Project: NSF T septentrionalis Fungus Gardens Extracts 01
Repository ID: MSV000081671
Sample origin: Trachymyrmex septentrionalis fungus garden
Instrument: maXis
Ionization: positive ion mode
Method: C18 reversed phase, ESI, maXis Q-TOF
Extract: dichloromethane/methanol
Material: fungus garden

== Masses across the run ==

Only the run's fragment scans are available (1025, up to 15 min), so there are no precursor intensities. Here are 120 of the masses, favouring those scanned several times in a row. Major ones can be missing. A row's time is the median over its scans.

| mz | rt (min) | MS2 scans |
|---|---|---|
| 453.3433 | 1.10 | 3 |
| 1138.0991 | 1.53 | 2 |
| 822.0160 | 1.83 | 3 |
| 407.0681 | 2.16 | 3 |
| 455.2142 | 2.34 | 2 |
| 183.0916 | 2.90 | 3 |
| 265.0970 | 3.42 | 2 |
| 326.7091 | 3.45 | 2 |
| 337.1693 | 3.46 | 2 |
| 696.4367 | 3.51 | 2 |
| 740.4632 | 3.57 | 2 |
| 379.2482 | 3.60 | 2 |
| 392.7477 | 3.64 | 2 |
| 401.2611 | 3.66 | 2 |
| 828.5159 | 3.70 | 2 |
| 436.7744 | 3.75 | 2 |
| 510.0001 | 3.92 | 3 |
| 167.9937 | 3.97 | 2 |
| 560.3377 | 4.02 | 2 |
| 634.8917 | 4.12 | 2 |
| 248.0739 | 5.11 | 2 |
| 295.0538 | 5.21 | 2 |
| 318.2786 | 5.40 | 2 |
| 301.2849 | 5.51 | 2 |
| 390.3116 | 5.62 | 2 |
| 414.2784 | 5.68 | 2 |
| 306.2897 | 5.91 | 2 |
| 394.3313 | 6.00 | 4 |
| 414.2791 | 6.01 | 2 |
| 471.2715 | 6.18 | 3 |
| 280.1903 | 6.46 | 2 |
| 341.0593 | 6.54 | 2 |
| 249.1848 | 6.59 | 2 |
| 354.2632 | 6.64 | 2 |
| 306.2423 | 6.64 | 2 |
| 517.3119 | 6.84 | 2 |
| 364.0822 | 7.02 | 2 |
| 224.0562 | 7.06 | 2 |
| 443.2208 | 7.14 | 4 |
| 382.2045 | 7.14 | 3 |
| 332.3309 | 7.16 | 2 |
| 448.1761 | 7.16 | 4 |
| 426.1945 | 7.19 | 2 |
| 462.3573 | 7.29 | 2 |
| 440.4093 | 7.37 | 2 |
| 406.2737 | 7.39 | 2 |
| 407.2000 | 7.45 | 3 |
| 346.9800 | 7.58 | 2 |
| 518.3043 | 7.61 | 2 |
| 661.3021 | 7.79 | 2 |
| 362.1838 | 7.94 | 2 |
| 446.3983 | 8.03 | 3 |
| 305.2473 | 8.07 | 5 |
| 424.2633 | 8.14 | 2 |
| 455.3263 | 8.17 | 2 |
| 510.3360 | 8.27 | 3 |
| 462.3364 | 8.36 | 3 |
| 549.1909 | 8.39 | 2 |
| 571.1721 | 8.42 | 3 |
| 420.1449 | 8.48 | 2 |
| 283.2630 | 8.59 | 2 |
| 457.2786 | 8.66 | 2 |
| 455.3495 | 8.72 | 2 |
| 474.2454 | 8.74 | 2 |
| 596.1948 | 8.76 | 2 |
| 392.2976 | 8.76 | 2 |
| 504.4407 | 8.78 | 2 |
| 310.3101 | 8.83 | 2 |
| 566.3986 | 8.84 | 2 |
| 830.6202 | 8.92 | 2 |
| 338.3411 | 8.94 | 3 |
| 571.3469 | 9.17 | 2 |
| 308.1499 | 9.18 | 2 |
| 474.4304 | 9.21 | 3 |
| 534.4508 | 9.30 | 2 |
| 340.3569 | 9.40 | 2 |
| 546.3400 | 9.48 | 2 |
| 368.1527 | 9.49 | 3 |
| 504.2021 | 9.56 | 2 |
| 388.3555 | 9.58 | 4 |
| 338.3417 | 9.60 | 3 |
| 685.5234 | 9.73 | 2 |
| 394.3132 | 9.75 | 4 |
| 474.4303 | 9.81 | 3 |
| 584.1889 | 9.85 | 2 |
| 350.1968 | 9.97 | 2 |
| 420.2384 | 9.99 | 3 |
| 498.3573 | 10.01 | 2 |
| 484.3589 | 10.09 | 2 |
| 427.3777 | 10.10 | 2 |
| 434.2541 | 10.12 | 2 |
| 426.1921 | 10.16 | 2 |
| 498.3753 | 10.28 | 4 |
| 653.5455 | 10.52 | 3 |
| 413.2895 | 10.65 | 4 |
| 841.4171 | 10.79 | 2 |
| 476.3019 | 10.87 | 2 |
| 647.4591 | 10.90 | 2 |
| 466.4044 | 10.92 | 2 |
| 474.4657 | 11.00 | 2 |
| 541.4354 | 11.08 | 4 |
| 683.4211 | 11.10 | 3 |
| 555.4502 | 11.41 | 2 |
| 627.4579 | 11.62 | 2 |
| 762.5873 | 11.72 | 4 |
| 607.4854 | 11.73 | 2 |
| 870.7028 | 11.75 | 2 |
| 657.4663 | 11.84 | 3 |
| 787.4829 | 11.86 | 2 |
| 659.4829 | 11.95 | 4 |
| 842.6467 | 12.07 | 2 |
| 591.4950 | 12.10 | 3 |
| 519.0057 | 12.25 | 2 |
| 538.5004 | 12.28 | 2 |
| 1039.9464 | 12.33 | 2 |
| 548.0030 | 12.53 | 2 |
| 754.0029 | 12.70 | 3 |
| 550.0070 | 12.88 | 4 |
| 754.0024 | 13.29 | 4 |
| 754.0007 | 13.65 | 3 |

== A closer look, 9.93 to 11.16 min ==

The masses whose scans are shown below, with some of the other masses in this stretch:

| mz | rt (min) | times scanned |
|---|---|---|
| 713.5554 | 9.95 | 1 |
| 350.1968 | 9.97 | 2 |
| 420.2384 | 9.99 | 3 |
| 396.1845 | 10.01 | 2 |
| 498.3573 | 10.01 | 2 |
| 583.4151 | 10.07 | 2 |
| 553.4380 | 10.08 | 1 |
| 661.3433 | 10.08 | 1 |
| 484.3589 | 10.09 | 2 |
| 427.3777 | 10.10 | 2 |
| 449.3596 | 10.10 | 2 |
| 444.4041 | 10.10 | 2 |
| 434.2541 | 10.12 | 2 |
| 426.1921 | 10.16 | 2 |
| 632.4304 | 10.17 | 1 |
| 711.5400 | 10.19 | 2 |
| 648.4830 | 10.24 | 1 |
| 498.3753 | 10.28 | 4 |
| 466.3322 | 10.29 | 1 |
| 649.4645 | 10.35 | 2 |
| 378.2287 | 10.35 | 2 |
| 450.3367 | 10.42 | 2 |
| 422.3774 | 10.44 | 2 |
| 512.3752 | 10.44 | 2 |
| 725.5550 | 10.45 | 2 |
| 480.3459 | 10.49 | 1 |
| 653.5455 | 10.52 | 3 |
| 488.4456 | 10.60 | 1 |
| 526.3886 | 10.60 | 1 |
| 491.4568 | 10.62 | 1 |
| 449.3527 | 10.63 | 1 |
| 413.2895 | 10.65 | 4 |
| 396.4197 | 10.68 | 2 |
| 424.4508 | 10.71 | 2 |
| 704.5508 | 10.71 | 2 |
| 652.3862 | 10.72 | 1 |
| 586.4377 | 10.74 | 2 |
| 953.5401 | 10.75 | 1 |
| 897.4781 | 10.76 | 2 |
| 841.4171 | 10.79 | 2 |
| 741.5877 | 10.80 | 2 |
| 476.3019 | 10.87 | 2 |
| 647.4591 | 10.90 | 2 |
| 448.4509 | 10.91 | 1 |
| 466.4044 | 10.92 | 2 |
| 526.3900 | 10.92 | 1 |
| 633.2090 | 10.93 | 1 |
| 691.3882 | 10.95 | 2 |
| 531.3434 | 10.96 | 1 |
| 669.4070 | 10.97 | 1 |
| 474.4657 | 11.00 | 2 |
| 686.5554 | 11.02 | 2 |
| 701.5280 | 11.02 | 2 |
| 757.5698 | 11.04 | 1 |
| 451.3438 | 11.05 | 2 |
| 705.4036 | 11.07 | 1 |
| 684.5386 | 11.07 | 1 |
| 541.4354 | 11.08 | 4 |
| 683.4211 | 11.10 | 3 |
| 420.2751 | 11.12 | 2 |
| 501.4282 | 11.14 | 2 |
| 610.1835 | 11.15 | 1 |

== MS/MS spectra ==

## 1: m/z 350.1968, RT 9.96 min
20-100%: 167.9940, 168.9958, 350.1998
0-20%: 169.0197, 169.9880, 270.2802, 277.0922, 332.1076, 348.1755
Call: Composition C20H32NS2+; not identified further. This scan alone may not settle the call. (p = 0.91).
Assigned peaks:
167.9940 C7H6NS2+
350.1998 precursor
Possible structures for C20H31NS2 [M+H]+ (probability):
2-(2-pentyloctylsulfanyl)-1,3-benzothiazole, CCCCCCC(CCCCC)CSc1nc2ccccc2s1: 0.14
not listed: 0.86

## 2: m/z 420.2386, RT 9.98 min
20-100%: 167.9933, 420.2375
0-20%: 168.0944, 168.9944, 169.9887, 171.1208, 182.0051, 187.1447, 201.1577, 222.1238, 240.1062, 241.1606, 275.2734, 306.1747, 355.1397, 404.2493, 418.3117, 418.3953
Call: Tentative composition C24H38NOS2+. This scan alone may not settle the call. (p = 0.69).
Assigned peaks:
167.9933 C7H6NS2+
171.1208 C10H19S+
275.2734 C20H35+
420.2375 precursor
Possible structures for C24H37NOS2 [M+H]+ (probability):
CCCCCCCCCCCCCCCCC(=O)Sc1nc2ccccc2s1 (in silico): 0.13
not listed: 0.87

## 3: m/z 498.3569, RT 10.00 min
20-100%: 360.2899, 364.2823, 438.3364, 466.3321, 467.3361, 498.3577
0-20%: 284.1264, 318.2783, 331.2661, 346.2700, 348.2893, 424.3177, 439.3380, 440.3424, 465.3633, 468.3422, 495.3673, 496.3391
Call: Ion C31H48NO4+, likely [M+H]+ of C31H47NO4; structure open. (p = 0.78).
Assigned peaks:
318.2783 C21H36NO+
348.2893 C22H38NO2+
360.2899 C23H38NO2+
438.3364 C29H44NO2+ (C2H4O2 lost)
466.3321 C30H44NO3+ (CH4O lost)
498.3577 precursor
Possible structures for C31H47NO4 [M+H]+ (probability):
COC(=O)C1(C)C(=NO)CCC2(C)C1CCC1(C)C2C(=O)C=C2C3C(C)C(C)CCC3(C)CCC21C: 0.20
CON=C1CCC2(C)C(CCC3(C)C2C(=O)C=C2C4CC(C)(C(=O)O)CCC4(C)CCC23C)C1(C)C: 0.18
COC(=O)C1(C)CCC2(C)CCC3(C)C(=CC(=O)C4C5(C)CCC(=O)NC(C)(C)C5CCC43C)C2C1: 0.11
not listed: 0.51

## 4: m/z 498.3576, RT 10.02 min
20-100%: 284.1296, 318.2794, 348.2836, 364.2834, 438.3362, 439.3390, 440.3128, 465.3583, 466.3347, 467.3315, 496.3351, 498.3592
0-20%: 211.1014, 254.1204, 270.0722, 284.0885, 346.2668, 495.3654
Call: Ion C31H48NO4+, likely [M+H]+ of C31H47NO4; structure open.

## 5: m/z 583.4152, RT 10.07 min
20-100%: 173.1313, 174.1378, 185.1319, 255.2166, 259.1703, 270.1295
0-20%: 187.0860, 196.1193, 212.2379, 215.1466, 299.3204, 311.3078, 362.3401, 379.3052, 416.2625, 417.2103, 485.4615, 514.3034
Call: Tentative composition C40H55O3+. This scan alone may not settle the call. (p = 0.83).
Assigned peaks:
173.1313 C13H17+
185.1319 C14H17+
259.1703 C17H23O2+
Possible structures (probability):
violaxanthin, CC(C=CC=C(C)C=CC12OC1(C)CC(O)CC2(C)C)=CC=CC=C(C)C=CC=C(C)C=CC12OC1(C)CC(O)CC2(C)C as [M+H-H2O]+: 0.22
fritschiellaxanthin, CC(C=CC=C(C)C=CC1=C(C)C(=O)C(O)CC1(C)C)=CC=CC=C(C)C=CC=C(C)C=CC1C(C)=CC(O)CC1(C)C as [M+H]+: 0.04
Flexixanthin, CC(C=CC=C(C)C=CC=C(C)C=CCC(C)(C)O)=CC=CC=C(C)C=CC=C(C)C=CC1=C(C)C(=O)C(O)CC1(C)C as [M+H]+: 0.03
not listed: 0.71

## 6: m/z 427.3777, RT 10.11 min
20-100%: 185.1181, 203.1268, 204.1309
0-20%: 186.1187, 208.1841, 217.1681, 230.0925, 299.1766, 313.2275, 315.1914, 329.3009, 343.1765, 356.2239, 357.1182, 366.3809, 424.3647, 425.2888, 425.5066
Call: Ion C26H51O4+, likely [M+H]+ of C26H50O4; structure open.

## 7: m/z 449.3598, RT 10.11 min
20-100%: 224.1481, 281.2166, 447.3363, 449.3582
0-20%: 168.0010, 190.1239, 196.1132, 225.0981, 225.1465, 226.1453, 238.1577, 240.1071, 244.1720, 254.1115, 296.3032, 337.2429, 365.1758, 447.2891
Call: Comes out with scan 6, and the two masses fit one molecule, C26H50O4, as [M+H]+ there and [M+Na]+ here. The ion is then C26H50NaO4+.

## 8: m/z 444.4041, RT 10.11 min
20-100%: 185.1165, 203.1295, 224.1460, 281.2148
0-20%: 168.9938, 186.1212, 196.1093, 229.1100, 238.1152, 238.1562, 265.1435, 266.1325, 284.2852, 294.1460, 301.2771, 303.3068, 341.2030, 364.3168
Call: Comes out with scan 6, and together they fit one molecule, C26H50O4, as [M+H]+ there and [M+NH4]+ here. So this ion is probably C26H54NO4+.

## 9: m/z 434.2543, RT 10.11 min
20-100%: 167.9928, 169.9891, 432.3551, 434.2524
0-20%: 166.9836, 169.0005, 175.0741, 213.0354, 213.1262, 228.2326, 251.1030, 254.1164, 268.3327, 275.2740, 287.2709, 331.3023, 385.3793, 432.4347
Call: Tentative composition C24H36NO6+. This scan alone may not settle the call.

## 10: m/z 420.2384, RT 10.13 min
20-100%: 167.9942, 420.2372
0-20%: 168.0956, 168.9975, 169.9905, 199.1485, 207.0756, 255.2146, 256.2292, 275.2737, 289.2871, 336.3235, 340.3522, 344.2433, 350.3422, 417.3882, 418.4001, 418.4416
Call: Tentative composition C24H38NOS2+. (p = 0.71).
Assigned peaks:
167.9942 C7H6NS2+
199.1485 C15H19+
420.2372 precursor
Possible structures for C24H37NOS2 [M+H]+ (probability):
CCCCCCCCCCCCCCCCC(=O)Sc1nc2ccccc2s1 (in silico): 0.20
not listed: 0.80

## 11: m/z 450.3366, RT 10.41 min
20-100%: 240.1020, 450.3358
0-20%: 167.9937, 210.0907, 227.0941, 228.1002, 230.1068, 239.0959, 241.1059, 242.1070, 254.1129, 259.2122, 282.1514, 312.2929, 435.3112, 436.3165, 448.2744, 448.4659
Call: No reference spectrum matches. Ranked ion formulas (unconfirmed): C30H44NO2+ 0.32.

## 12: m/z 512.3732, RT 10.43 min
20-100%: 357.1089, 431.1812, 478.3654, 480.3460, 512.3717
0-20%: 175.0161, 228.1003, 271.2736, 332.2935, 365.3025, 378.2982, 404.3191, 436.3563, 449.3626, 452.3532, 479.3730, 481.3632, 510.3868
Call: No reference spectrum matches. No confident formula. Mass differences fit CH4O to 480.3460, C2H4O2 to 452.3532.

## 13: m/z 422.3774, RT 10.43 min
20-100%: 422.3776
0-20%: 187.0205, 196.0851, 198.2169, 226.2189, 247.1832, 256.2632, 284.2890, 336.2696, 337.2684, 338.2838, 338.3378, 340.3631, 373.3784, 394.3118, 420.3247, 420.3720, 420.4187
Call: Tentative composition C30H48N+. This scan alone may not settle the call.

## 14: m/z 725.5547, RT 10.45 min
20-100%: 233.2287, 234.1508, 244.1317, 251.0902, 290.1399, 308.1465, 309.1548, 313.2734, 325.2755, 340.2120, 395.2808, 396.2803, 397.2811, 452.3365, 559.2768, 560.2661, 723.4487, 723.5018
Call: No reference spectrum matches. Ranked ion formulas (unconfirmed): C39H79N2NaO6P+ 0.08.

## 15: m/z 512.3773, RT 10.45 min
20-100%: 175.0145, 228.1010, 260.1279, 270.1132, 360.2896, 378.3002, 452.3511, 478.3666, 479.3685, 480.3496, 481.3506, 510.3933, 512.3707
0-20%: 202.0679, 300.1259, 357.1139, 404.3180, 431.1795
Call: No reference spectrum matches. No confident formula. Mass differences fit CH4O to 480.3496.

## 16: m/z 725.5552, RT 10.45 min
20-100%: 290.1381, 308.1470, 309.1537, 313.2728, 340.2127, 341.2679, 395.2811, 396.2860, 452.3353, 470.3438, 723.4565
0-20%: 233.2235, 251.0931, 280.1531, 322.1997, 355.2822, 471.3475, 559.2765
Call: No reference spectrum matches. Ranked ion formulas (unconfirmed): C39H79N2NaO6P+ 0.26.

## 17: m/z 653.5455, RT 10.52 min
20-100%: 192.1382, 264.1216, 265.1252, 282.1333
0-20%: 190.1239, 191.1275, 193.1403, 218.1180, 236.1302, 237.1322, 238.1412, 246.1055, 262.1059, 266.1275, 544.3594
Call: Tentative composition C38H73N2O6+. This ion alone may not settle the call. (p = 0.72).
Assigned peaks:
192.1382 C12H18NO+
218.1180 C13H16NO2+
236.1302 C16H16N2+•
262.1059 C14H16NO4+
264.1216 C14H18NO4+
282.1333 C14H20NO5+

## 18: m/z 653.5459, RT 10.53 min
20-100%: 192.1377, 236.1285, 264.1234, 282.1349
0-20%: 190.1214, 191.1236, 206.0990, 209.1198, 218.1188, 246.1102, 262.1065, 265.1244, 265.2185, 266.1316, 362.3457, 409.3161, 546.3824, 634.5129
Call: Tentative composition C38H73N2O6+. This ion alone may not settle the call. (p = 0.75).
Assigned peaks:
192.1377 C12H18NO+
236.1285 C13H18NO3+
262.1065 C14H16NO4+
264.1234 C14H18NO4+

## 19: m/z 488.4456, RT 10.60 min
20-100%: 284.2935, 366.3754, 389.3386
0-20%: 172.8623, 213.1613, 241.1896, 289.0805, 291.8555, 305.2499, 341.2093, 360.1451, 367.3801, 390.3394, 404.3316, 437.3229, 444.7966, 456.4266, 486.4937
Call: Tentative composition C32H58NO2+.

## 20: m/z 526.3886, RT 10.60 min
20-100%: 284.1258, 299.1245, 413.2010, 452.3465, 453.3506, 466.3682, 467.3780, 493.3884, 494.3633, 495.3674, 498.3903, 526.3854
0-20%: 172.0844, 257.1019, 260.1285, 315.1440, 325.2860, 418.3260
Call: Tentative composition C33H52NO4+.

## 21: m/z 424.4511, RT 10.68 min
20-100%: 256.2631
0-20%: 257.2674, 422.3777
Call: Ion C28H58NO+, likely [M+H]+ of C28H57NO; structure open. (p = 0.90).
Assigned peaks:
256.2631 C16H34NO+
Possible structures for C28H57NO [M+H]+ (probability):
N-dodecylhexadecanamide, CCCCCCCCCCCCCCCC(=O)NCCCCCCCCCCCC: 0.21
not listed: 0.79

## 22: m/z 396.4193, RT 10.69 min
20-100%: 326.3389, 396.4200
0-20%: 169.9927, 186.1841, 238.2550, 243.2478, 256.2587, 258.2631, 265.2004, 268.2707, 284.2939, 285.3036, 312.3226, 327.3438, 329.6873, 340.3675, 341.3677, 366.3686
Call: Tentative composition C26H54NO+. This scan alone may not settle the call.

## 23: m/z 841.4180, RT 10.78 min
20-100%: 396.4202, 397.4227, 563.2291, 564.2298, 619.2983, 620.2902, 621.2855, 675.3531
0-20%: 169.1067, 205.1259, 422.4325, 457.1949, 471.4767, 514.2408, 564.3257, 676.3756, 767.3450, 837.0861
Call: Tentative composition C49H61O12+. This scan alone may not settle the call. Much of the strong signal is not assigned to this ion.

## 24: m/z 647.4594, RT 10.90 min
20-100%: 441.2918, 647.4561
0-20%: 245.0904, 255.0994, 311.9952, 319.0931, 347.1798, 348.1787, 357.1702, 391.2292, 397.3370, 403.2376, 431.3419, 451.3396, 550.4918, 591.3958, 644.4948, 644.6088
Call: Composition C42H64O3P+; not identified further. This scan alone may not settle the call.

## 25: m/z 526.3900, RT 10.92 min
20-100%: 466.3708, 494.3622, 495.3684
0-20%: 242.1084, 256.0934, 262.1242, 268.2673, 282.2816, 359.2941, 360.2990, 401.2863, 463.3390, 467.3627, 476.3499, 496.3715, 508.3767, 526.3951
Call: Tentative composition C33H52NO4+. (p = 0.54).
Assigned peaks:
359.2941 C24H39O2+
494.3622 C32H48NO3+ (CH4O lost)

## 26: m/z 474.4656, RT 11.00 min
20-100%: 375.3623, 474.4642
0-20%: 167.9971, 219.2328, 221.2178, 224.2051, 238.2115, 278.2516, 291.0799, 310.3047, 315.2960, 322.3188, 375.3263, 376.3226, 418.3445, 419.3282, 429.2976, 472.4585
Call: Tentative composition C32H60NO+. This scan alone may not settle the call.

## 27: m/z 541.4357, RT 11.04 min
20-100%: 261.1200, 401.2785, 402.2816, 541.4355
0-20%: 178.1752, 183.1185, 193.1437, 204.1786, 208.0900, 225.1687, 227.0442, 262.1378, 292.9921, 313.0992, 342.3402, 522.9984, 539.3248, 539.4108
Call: Tentative composition C30H63NaO4P+.

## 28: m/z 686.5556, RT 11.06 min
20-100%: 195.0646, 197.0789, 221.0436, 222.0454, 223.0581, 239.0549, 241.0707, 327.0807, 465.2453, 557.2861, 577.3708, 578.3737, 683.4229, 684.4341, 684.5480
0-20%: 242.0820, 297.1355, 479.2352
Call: Tentative composition C39H76NO8+.

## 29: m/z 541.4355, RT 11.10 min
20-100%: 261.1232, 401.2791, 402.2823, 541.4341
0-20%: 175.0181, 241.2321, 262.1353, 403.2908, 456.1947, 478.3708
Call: Tentative composition C30H63NaO4P+. This scan alone may not settle the call. (p = 0.69).
Assigned peaks:
261.1232 C10H23NaO4P+
401.2791 C20H43NaO4P+
541.4341 precursor

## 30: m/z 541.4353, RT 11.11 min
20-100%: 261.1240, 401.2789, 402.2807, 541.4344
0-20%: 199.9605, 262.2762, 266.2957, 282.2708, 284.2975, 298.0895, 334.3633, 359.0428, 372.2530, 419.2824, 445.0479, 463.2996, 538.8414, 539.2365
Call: Tentative composition C30H63NaO4P+. This scan alone may not settle the call. (p = 0.69).
Assigned peaks:
401.2789 C20H43NaO4P+
541.4344 precursor

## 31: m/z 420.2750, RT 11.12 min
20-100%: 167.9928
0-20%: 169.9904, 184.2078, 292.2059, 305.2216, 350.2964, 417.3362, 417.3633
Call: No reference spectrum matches. Ranked ion formulas (unconfirmed): C24H38NO5+ 0.23.

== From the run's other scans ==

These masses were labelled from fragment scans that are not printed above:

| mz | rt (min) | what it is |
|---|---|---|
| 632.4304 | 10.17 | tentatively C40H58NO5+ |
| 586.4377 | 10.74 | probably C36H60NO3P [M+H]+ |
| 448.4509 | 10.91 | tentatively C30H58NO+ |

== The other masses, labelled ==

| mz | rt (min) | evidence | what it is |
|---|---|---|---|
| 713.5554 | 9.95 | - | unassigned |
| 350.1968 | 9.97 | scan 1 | probably C20H32NS2+ |
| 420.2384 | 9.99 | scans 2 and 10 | tentatively C24H38NOS2+ |
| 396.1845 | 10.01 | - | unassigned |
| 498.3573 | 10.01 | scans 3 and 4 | probably C31H47NO4 [M+H]+ |
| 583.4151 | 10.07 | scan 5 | tentatively C40H55O3+ |
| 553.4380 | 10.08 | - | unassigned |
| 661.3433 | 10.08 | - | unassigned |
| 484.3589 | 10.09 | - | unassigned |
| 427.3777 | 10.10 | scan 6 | probably C26H50O4 [M+H]+ |
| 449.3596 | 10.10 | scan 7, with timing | probably [M+Na]+ of the molecule that gives 427.3777 (C26H50O4) |
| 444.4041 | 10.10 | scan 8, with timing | probably [M+NH4]+ of the molecule that gives 427.3777 (C26H50O4) |
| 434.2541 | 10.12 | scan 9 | tentatively C24H36NO6+ |
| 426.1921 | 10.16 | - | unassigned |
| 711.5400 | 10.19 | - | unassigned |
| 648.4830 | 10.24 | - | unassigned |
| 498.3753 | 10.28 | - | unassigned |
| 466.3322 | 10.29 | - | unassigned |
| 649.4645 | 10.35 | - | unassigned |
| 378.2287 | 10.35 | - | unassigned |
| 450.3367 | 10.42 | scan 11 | unassigned |
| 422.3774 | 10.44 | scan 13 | tentatively C30H48N+ |
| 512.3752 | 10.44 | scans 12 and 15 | unassigned |
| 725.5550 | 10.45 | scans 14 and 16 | unassigned |
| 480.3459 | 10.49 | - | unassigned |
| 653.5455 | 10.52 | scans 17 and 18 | tentatively C38H73N2O6+ |
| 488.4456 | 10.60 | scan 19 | tentatively C32H58NO2+ |
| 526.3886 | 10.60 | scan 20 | tentatively C33H52NO4+ |
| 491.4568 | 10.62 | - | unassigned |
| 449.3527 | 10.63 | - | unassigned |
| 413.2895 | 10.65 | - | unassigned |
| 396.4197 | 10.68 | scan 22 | tentatively C26H54NO+ |
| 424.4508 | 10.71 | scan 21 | probably C28H57NO [M+H]+ |
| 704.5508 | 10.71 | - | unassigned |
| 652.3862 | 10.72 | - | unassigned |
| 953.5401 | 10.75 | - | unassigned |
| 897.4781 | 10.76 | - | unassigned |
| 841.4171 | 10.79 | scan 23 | tentatively C49H61O12+ (the spectrum may be mixed) |
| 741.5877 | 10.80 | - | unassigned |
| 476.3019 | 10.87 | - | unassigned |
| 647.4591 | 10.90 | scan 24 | probably C42H64O3P+ |
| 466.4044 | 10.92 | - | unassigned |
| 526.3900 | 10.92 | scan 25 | tentatively C33H52NO4+ |
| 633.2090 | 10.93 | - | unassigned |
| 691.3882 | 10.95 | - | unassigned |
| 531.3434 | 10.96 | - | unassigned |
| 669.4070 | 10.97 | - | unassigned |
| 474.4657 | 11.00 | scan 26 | tentatively C32H60NO+ |
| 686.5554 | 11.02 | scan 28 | tentatively C39H76NO8+ |
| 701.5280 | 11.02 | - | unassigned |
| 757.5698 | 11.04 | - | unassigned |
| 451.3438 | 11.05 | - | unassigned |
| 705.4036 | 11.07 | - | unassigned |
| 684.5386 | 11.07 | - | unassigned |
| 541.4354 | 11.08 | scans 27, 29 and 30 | tentatively C30H63NaO4P+ |
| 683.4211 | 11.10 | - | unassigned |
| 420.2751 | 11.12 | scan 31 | unassigned |
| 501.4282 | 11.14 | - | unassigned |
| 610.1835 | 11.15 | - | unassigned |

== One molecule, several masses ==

- At 10.10 min, 3 masses probably come from one molecule, C26H50O4: 427.3777 [M+H]+, 449.3596 [M+Na]+ and 444.4041 [M+NH4]+.